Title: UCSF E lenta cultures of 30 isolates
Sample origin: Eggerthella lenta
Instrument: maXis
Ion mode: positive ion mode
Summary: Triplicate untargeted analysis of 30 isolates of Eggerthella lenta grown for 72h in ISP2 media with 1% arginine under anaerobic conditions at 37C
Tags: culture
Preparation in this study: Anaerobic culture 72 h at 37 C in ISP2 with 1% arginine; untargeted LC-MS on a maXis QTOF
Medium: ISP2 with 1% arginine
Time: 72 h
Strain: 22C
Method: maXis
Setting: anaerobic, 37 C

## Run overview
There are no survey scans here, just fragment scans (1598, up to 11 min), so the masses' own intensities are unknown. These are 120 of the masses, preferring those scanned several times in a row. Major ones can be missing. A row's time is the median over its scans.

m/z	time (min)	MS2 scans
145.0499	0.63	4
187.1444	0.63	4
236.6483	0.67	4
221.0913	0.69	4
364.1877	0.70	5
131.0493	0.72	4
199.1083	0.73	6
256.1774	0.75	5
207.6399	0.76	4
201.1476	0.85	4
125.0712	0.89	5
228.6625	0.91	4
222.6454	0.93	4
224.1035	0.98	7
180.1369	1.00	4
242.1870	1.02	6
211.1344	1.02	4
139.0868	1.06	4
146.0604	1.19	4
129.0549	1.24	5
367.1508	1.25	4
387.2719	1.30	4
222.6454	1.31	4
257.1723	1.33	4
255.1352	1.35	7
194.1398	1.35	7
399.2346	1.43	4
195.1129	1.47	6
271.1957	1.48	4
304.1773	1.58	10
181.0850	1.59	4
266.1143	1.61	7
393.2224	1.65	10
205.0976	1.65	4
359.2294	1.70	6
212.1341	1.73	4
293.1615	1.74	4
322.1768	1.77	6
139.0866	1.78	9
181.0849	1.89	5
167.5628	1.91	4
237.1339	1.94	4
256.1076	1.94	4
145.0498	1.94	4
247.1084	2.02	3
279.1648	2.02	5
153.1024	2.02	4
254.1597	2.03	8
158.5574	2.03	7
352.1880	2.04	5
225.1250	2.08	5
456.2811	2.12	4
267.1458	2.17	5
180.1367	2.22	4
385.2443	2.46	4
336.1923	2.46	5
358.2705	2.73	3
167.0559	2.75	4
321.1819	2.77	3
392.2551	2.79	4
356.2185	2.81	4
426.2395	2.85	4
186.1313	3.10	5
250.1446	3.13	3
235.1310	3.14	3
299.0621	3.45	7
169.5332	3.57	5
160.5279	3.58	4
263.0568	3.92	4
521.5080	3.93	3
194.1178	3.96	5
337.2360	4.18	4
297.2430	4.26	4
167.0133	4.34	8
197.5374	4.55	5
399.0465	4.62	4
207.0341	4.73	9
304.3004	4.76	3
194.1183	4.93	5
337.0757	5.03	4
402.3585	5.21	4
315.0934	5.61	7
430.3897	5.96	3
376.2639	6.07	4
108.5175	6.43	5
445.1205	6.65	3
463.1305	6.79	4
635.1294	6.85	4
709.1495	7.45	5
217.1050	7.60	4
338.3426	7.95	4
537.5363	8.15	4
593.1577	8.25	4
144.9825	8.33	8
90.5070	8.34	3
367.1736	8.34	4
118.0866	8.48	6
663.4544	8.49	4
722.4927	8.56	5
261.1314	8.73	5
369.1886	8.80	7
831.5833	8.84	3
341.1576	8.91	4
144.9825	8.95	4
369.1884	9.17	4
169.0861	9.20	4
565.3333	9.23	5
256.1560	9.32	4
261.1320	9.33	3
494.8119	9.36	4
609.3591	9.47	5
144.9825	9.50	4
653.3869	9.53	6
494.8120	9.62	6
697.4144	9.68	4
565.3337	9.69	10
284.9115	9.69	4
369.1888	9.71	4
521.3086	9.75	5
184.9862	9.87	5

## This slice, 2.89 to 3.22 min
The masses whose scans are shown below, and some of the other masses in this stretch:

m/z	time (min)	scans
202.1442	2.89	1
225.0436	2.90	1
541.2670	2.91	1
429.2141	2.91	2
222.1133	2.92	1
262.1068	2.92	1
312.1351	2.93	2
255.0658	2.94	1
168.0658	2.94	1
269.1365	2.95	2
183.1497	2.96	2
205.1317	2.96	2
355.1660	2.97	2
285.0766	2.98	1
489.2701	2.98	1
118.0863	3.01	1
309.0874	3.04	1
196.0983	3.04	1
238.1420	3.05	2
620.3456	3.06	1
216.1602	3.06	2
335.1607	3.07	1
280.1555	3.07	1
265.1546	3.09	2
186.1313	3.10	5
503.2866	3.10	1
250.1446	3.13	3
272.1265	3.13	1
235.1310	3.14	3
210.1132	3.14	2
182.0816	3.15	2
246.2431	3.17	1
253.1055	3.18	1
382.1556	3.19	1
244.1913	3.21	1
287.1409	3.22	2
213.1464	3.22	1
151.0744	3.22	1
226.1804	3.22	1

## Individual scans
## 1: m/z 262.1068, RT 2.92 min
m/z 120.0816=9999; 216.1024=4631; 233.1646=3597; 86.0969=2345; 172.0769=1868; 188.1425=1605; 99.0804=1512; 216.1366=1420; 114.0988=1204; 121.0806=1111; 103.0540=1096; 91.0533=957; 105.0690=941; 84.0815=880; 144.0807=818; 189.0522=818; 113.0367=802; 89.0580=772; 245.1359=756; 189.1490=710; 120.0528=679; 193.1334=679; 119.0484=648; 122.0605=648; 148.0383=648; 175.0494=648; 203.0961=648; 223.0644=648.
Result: Tentative composition C14H16NO4+. Estimated probability 0.60. Likely class: Carboxylic acids and derivatives.
Fragment ions: 84.0815 C5H10N+; 99.0804 C6H11O+; 103.0540 C8H7+; 119.0484 C8H7O+; 120.0816 C8H10N+; 122.0605 C7H8NO+; 144.0807 C10H10N+; 172.0769 C11H10NO+ (C3H6O3 lost); 216.1024 C13H14NO2+ (CH2O2 lost)

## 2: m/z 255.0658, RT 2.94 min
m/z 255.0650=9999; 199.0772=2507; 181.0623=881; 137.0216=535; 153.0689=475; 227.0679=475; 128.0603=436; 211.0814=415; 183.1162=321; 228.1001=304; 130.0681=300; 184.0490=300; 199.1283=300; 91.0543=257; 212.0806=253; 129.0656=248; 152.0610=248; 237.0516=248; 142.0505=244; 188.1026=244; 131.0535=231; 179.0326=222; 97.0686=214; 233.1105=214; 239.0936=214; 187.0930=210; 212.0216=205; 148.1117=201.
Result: Ion formula C15H11O4+; adduct and structure open.

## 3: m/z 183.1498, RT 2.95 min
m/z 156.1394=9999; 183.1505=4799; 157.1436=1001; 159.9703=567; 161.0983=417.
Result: Likely formula C10H18N2O ([M+H]+, ion C10H19N2O+). This scan alone may not settle the call. Estimated probability 0.91.
Fragment ions: 156.1394 C9H18NO+ (HCN lost); 183.1505 C10H19N2O+ precursor

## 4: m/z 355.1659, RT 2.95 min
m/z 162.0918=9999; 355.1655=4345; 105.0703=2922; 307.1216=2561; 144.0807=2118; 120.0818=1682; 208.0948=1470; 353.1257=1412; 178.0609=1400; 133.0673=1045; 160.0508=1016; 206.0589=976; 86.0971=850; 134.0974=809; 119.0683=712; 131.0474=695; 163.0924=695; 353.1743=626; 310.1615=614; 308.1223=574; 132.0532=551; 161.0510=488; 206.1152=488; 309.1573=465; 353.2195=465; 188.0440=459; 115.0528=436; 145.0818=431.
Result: Likely formula C20H22N2O4 ([M+H]+, ion C20H23N2O4+). Estimated probability 0.90.
Ranked candidates for C20H22N2O4 [M+H]+: 0.14 CC(=O)NC(Cc1ccccc1)C(=O)NC(Cc1ccccc1)C(=O)O; 0.86 other
Fragment ions: 86.0971 C5H12N+; 105.0703 C8H9+; 120.0818 C8H10N+; 134.0974 C9H12N+; 144.0807 C10H10N+; 162.0918 C10H12NO+; 307.1216 C19H17NO3+•; 355.1655 C20H23N2O4+ precursor

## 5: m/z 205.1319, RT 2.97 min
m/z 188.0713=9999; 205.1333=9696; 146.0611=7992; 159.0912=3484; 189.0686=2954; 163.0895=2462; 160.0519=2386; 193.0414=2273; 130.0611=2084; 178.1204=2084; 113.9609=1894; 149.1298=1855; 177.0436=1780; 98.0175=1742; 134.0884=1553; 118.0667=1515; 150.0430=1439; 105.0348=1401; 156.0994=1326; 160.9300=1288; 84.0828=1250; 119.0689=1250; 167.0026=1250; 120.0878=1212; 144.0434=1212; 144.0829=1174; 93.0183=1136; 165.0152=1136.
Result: Comes out with scan 3, and together they fit one molecule, C10H18N2O, as [M+H]+ there and [M+Na]+ here. From this scan alone: Losses from the precursor: HCN to 178.1204. Low-mass fragments fit 159.0912 C10H11N2+. Often a marker: 159.0912 (tryptophan immonium); isomers are possible.

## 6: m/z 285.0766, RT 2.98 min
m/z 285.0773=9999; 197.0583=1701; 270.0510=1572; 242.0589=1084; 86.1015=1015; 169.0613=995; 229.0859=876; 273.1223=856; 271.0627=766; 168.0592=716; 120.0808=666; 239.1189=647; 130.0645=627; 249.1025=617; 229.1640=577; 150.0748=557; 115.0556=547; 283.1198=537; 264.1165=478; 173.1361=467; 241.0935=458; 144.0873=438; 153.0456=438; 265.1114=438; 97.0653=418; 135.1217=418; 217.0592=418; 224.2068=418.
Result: Low-mass fragments fit 120.0808 C8H10N+, 97.0653 C6H9O+. Often a marker: 120.0808 (phenylalanine immonium); isomers are possible.

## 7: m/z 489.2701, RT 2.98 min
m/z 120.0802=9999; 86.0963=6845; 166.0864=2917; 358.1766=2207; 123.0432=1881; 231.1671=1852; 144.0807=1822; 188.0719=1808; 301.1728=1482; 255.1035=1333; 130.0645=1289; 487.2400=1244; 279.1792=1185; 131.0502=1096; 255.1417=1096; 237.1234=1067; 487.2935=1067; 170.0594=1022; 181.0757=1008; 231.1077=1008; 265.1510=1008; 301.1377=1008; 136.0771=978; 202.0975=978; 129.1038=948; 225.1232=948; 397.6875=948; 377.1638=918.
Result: Tentative composition C25H37N4O6+. This scan alone may not settle the call. Estimated probability 0.81.
Fragment ions: 86.0963 C5H12N+; 120.0802 C8H10N+; 123.0432 C5H5N3O+•; 130.0645 C9H8N+; 131.0502 C9H7O+; 144.0807 C10H10N+; 166.0864 C9H12NO2+; 181.0757 C12H9N2+; 188.0719 C11H10NO2+; 202.0975 C11H12N3O+; 225.1232 C11H17N2O3+; 231.1077 C8H15N4O4+; 237.1234 C12H17N2O3+; 255.1035 C16H15O3+; 265.1510 C9H21N4O5+; 358.1766 C19H24N3O4+

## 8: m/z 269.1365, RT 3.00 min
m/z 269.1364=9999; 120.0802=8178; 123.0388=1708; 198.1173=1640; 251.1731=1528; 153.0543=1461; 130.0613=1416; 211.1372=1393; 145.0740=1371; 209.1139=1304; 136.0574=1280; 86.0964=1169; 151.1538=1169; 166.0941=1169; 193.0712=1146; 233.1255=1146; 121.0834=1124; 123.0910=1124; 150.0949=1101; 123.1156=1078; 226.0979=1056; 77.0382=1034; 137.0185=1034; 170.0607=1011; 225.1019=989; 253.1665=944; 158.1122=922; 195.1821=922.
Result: Low-mass fragments fit 120.0802 C8H10N+, 86.0964 C5H12N+, 77.0382 C6H5+. Often a marker: 120.0802 (phenylalanine immonium); isomers are possible.

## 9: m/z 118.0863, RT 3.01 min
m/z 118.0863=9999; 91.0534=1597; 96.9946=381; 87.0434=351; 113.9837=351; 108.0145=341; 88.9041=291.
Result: Tentative composition C5H12NO2+.

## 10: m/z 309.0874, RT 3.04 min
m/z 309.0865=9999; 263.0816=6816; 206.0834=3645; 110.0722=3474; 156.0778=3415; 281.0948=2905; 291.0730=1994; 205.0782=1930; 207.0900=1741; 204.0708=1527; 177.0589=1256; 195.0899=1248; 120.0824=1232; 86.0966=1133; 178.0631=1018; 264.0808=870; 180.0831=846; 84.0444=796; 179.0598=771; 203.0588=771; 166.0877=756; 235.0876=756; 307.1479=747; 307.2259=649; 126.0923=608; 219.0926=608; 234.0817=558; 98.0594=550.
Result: Likely formula C17H12N2O4 ([M+H]+, ion C17H13N2O4+).

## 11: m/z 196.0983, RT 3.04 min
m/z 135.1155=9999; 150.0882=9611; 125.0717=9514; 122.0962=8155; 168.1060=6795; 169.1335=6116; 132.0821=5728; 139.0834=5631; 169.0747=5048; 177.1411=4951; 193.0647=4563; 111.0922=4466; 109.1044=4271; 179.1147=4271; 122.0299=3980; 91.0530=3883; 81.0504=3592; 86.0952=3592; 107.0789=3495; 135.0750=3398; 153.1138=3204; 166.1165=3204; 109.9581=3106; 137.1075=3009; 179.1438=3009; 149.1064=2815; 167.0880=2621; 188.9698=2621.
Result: Ion formula C10H14NO3+; adduct and structure open. This scan alone may not settle the call. Much of the strong signal is not assigned to this ion.

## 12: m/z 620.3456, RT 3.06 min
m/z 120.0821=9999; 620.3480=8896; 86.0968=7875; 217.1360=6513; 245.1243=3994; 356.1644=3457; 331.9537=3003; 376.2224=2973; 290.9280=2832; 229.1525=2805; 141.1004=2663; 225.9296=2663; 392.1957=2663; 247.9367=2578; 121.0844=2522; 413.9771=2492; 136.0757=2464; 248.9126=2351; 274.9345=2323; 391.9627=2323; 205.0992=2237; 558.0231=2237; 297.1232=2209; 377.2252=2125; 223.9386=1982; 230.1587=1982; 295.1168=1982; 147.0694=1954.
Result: Low-mass fragments fit 86.0968 C5H12N+. Often a marker: 86.0968 (leucine or isoleucine immonium); isomers are possible.

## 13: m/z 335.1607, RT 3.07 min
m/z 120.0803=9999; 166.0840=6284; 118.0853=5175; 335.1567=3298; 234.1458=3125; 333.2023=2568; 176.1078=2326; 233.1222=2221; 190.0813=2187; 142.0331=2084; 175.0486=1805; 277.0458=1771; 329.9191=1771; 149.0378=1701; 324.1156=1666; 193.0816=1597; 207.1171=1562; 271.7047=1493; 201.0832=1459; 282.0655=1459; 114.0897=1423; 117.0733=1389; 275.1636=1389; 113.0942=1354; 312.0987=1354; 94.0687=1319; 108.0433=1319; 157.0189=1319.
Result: Tentative composition C17H23N2O5+.

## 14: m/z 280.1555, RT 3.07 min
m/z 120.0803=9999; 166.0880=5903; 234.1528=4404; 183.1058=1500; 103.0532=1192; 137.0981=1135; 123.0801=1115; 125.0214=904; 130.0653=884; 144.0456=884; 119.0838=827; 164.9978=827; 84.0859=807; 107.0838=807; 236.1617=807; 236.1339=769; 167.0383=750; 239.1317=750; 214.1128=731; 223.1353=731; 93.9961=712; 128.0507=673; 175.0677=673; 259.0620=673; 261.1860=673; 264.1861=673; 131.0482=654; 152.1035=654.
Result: Ion formula C15H22NO4+; adduct and structure open.

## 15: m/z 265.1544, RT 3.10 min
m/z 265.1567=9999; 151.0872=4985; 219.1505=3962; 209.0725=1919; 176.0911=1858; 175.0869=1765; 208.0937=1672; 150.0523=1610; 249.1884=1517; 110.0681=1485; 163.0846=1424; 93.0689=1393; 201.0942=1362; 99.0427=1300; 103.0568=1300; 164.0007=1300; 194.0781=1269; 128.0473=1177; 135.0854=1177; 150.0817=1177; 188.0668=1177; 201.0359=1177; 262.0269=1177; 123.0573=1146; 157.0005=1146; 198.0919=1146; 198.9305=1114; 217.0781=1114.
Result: Tentative composition C14H21N2O3+. This scan alone may not settle the call.

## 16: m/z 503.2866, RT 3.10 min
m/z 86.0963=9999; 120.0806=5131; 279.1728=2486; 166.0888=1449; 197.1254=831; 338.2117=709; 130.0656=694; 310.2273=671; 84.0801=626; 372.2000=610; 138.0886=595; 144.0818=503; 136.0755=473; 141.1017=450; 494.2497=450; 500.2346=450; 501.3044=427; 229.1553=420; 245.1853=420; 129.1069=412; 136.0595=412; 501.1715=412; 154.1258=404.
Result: Tentative composition C26H39N4O6+. This scan alone may not settle the call. Estimated probability 0.79.
Fragment ions: 84.0801 C5H10N+; 86.0963 C5H12N+; 120.0806 C8H10N+; 130.0656 C9H8N+; 136.0755 C8H10NO+; 141.1017 C7H13N2O+; 144.0818 C10H10N+; 197.1254 C5H17N4O4+; 229.1553 C11H21N2O3+; 245.1853 C12H25N2O3+; 279.1728 C18H21N3+•; 310.2273 C20H28N3+; 338.2117 C22H28NO2+

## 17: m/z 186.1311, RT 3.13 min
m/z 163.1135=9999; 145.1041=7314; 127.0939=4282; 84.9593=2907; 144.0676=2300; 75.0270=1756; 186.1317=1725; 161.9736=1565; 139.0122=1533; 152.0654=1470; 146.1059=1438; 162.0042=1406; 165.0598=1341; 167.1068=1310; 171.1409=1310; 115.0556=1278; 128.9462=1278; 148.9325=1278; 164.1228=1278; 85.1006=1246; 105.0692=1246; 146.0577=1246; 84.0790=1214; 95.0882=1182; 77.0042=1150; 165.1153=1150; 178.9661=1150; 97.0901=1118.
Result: Low-mass fragments fit 85.1006 C6H13+.

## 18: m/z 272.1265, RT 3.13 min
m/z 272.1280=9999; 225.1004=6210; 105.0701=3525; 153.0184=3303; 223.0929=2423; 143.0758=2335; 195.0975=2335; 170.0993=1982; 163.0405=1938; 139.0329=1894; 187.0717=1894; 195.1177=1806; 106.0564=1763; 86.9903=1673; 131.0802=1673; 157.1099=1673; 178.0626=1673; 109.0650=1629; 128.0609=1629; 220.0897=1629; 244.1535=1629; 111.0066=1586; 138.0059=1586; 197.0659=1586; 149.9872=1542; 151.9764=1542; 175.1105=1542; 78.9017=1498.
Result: Ion formula C14H19NNaO3+; adduct and structure open. Another ion of the same compound would help confirm this.

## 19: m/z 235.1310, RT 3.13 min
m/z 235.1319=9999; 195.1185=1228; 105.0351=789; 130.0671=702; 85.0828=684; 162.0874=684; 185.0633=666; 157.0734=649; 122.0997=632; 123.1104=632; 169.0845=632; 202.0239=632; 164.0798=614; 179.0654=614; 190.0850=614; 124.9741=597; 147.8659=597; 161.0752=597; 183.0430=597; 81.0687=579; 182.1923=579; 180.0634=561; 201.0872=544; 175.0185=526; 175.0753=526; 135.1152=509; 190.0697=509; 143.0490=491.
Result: Tentative composition C12H20NaO3+. Another ion of the same compound would help confirm this.

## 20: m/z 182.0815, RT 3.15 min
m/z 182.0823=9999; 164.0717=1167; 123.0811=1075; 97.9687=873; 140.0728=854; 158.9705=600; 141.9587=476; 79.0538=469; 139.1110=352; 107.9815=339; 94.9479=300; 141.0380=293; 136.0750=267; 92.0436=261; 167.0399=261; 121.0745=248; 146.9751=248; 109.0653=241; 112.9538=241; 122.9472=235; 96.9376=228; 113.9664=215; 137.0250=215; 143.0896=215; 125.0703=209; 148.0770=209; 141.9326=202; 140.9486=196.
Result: Ion formula C9H12NO3+; adduct and structure open.

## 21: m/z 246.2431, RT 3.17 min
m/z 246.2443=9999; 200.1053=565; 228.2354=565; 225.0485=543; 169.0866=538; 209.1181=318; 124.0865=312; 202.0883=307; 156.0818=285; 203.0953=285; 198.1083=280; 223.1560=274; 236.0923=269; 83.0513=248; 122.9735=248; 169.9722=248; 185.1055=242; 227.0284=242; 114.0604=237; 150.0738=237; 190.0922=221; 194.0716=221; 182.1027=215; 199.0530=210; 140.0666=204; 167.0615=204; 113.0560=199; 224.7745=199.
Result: Tentative composition C14H32NO2+.

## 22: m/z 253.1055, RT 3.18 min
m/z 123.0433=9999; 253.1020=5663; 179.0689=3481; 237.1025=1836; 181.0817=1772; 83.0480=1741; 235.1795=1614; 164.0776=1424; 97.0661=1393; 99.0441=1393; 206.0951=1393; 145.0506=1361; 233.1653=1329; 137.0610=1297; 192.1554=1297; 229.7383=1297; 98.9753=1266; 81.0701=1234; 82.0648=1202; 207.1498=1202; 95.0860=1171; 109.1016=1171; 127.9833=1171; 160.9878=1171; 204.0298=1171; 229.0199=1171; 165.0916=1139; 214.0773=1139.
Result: Low-mass fragments fit 109.1016 C8H13+, 95.0860 C7H11+, 82.0648 C5H8N+, 81.0701 C6H9+.

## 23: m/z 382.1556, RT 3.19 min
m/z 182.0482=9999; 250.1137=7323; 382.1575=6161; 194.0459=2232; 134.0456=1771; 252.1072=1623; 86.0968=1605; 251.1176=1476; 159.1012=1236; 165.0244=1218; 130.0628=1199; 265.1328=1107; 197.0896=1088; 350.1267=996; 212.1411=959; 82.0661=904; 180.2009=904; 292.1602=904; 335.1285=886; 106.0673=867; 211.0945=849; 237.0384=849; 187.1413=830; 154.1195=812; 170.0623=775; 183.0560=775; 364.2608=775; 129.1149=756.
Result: Likely formula C16H23N5O4S ([M+H]+, ion C16H24N5O4S+). Estimated probability 0.75. Likely class: Purine nucleosides.
Ranked candidates for C16H23N5O4S [M+H]+: 0.48 CSc1nc(NCC=C(C)C)c2ncn(C3OC(CO)C(O)C3O)c2n1; 0.05 C=C(C)CCNc1nc(SC)nc2c1ncn2C1OC(CO)C(O)C1O; 0.03 CSc1nc(NC=CC(C)C)c2ncn(C3OC(CO)C(O)C3O)c2n1; 0.44 other
Fragment ions: 82.0661 C5H8N+; 86.0968 C5H12N+; 159.1012 C8H15O3+; 165.0244 C8H7NOS+•; 182.0482 C5H12NO4S+; 252.1072 C13H18NO2S+; 292.1602 C14H22N5S+ (C2H2O4 lost); 350.1267 C15H20N5O3S+ (CH4O lost); 382.1575 C16H24N5O4S+ precursor

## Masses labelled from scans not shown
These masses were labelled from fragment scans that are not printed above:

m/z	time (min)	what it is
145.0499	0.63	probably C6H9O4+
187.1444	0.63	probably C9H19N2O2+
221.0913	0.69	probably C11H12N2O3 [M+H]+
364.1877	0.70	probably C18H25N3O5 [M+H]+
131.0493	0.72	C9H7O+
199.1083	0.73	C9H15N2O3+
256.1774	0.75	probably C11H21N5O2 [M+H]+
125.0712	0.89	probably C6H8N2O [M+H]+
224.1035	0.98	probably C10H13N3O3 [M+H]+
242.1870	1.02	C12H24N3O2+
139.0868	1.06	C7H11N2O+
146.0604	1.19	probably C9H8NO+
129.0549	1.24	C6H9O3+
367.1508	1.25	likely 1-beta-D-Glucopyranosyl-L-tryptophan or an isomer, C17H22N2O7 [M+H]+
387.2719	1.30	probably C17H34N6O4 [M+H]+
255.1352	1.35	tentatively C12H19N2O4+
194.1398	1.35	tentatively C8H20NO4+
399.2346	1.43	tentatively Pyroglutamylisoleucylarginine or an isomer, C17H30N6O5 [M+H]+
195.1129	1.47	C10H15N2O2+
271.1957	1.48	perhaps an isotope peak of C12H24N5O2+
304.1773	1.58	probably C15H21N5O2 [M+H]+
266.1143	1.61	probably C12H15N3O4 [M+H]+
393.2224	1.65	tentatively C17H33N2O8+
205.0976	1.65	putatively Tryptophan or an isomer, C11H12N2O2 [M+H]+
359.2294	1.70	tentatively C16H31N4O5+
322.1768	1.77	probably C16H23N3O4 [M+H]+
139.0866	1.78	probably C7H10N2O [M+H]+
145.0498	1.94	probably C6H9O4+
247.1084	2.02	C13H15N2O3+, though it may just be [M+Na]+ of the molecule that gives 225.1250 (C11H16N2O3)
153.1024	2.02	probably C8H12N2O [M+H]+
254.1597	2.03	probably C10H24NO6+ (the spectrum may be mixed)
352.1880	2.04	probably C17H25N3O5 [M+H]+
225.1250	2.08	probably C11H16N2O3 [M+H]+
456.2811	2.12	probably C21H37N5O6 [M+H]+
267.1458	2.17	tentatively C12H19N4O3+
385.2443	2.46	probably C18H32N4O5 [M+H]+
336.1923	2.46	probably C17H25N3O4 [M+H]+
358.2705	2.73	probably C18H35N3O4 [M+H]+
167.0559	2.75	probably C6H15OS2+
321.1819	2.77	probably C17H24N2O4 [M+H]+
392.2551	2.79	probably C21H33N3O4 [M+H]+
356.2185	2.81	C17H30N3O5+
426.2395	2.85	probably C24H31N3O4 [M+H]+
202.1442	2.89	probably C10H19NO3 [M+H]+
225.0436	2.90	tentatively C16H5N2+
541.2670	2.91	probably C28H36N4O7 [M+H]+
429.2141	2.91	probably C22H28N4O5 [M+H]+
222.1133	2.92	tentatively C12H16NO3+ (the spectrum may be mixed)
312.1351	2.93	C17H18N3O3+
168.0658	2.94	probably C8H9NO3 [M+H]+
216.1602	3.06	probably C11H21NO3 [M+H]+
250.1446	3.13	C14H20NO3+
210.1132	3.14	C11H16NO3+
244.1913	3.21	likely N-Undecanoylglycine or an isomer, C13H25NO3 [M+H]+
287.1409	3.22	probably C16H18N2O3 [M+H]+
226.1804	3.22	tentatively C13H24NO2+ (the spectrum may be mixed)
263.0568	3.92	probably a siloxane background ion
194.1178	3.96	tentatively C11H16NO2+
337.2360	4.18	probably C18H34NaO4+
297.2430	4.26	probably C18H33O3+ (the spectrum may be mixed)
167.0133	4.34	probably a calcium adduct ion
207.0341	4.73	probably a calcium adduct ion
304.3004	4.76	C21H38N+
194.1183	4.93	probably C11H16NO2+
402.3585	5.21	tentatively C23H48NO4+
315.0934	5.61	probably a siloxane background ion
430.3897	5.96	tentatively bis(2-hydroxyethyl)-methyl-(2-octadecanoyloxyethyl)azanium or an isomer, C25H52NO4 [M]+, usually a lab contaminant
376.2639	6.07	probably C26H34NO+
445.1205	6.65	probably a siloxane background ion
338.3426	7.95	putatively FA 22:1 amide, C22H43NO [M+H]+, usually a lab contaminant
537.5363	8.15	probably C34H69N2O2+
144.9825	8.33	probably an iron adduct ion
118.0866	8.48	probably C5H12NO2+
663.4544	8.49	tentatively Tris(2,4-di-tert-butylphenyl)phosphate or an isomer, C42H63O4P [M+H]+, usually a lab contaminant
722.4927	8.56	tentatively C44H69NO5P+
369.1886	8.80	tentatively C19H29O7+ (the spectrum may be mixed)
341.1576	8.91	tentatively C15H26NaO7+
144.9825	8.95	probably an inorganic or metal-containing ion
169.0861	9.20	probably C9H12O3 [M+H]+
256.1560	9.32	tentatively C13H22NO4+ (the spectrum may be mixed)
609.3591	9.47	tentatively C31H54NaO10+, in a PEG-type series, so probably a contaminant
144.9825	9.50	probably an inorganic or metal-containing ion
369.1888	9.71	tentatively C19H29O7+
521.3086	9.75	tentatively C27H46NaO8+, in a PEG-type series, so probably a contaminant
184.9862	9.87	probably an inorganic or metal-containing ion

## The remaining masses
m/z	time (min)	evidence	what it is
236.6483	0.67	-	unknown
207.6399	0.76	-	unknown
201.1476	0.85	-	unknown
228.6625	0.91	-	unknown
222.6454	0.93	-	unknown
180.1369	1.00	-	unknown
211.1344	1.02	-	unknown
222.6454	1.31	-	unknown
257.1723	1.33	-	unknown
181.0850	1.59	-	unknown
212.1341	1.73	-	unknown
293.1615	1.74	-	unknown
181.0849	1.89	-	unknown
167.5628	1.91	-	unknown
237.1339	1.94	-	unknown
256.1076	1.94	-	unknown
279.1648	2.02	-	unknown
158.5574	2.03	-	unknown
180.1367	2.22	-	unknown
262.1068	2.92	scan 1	tentatively C14H16NO4+
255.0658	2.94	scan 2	probably C15H11O4+
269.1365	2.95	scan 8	unknown
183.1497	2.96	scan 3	probably C10H18N2O [M+H]+
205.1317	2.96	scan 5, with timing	probably [M+Na]+ of the molecule that gives 183.1497 (C10H18N2O)
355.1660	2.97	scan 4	probably C20H22N2O4 [M+H]+
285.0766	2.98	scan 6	unknown
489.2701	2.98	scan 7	tentatively C25H37N4O6+
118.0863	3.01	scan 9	tentatively C5H12NO2+
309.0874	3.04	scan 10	probably C17H12N2O4 [M+H]+
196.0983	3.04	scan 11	probably C10H14NO3+ (the spectrum may be mixed)
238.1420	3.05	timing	probably [M+Na]+ of the molecule that gives 216.1602 (C11H21NO3)
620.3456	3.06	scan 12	unknown
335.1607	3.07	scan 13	tentatively C17H23N2O5+
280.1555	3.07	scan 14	probably C15H22NO4+
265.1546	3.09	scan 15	tentatively C14H21N2O3+
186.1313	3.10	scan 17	unknown
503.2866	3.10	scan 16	tentatively C26H39N4O6+
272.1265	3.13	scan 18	probably C14H19NNaO3+
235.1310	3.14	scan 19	tentatively C12H20NaO3+
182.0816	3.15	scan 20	probably C9H12NO3+
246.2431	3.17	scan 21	tentatively C14H32NO2+
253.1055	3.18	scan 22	unknown
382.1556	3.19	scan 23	probably C16H23N5O4S [M+H]+
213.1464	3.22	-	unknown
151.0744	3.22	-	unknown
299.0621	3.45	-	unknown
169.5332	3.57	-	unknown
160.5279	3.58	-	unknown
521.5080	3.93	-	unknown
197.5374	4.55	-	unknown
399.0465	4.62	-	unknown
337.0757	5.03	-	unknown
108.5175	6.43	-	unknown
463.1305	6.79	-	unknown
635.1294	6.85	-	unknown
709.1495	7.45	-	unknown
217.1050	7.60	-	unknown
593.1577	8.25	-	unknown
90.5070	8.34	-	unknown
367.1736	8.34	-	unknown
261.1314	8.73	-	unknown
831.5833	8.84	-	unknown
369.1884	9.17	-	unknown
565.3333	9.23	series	probably a PEG-type polymer or detergent, one of a series 44.026 Da apart in neutral mass
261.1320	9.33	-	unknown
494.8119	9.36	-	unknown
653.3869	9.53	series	probably a PEG-type polymer or detergent, one of a series 44.026 Da apart in neutral mass
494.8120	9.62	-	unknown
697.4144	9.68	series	probably a PEG-type polymer or detergent, one of a series 44.026 Da apart in neutral mass
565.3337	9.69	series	probably a PEG-type polymer or detergent, one of a series 44.026 Da apart in neutral mass
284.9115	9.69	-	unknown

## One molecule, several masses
- At 2.96 min, 2 masses probably come from one molecule, C10H18N2O: 183.1497 [M+H]+ and 205.1317 [M+Na]+.
- At 3.06 min, 2 masses probably come from one molecule, C11H21NO3: 216.1602 [M+H]+ and 238.1420 [M+Na]+.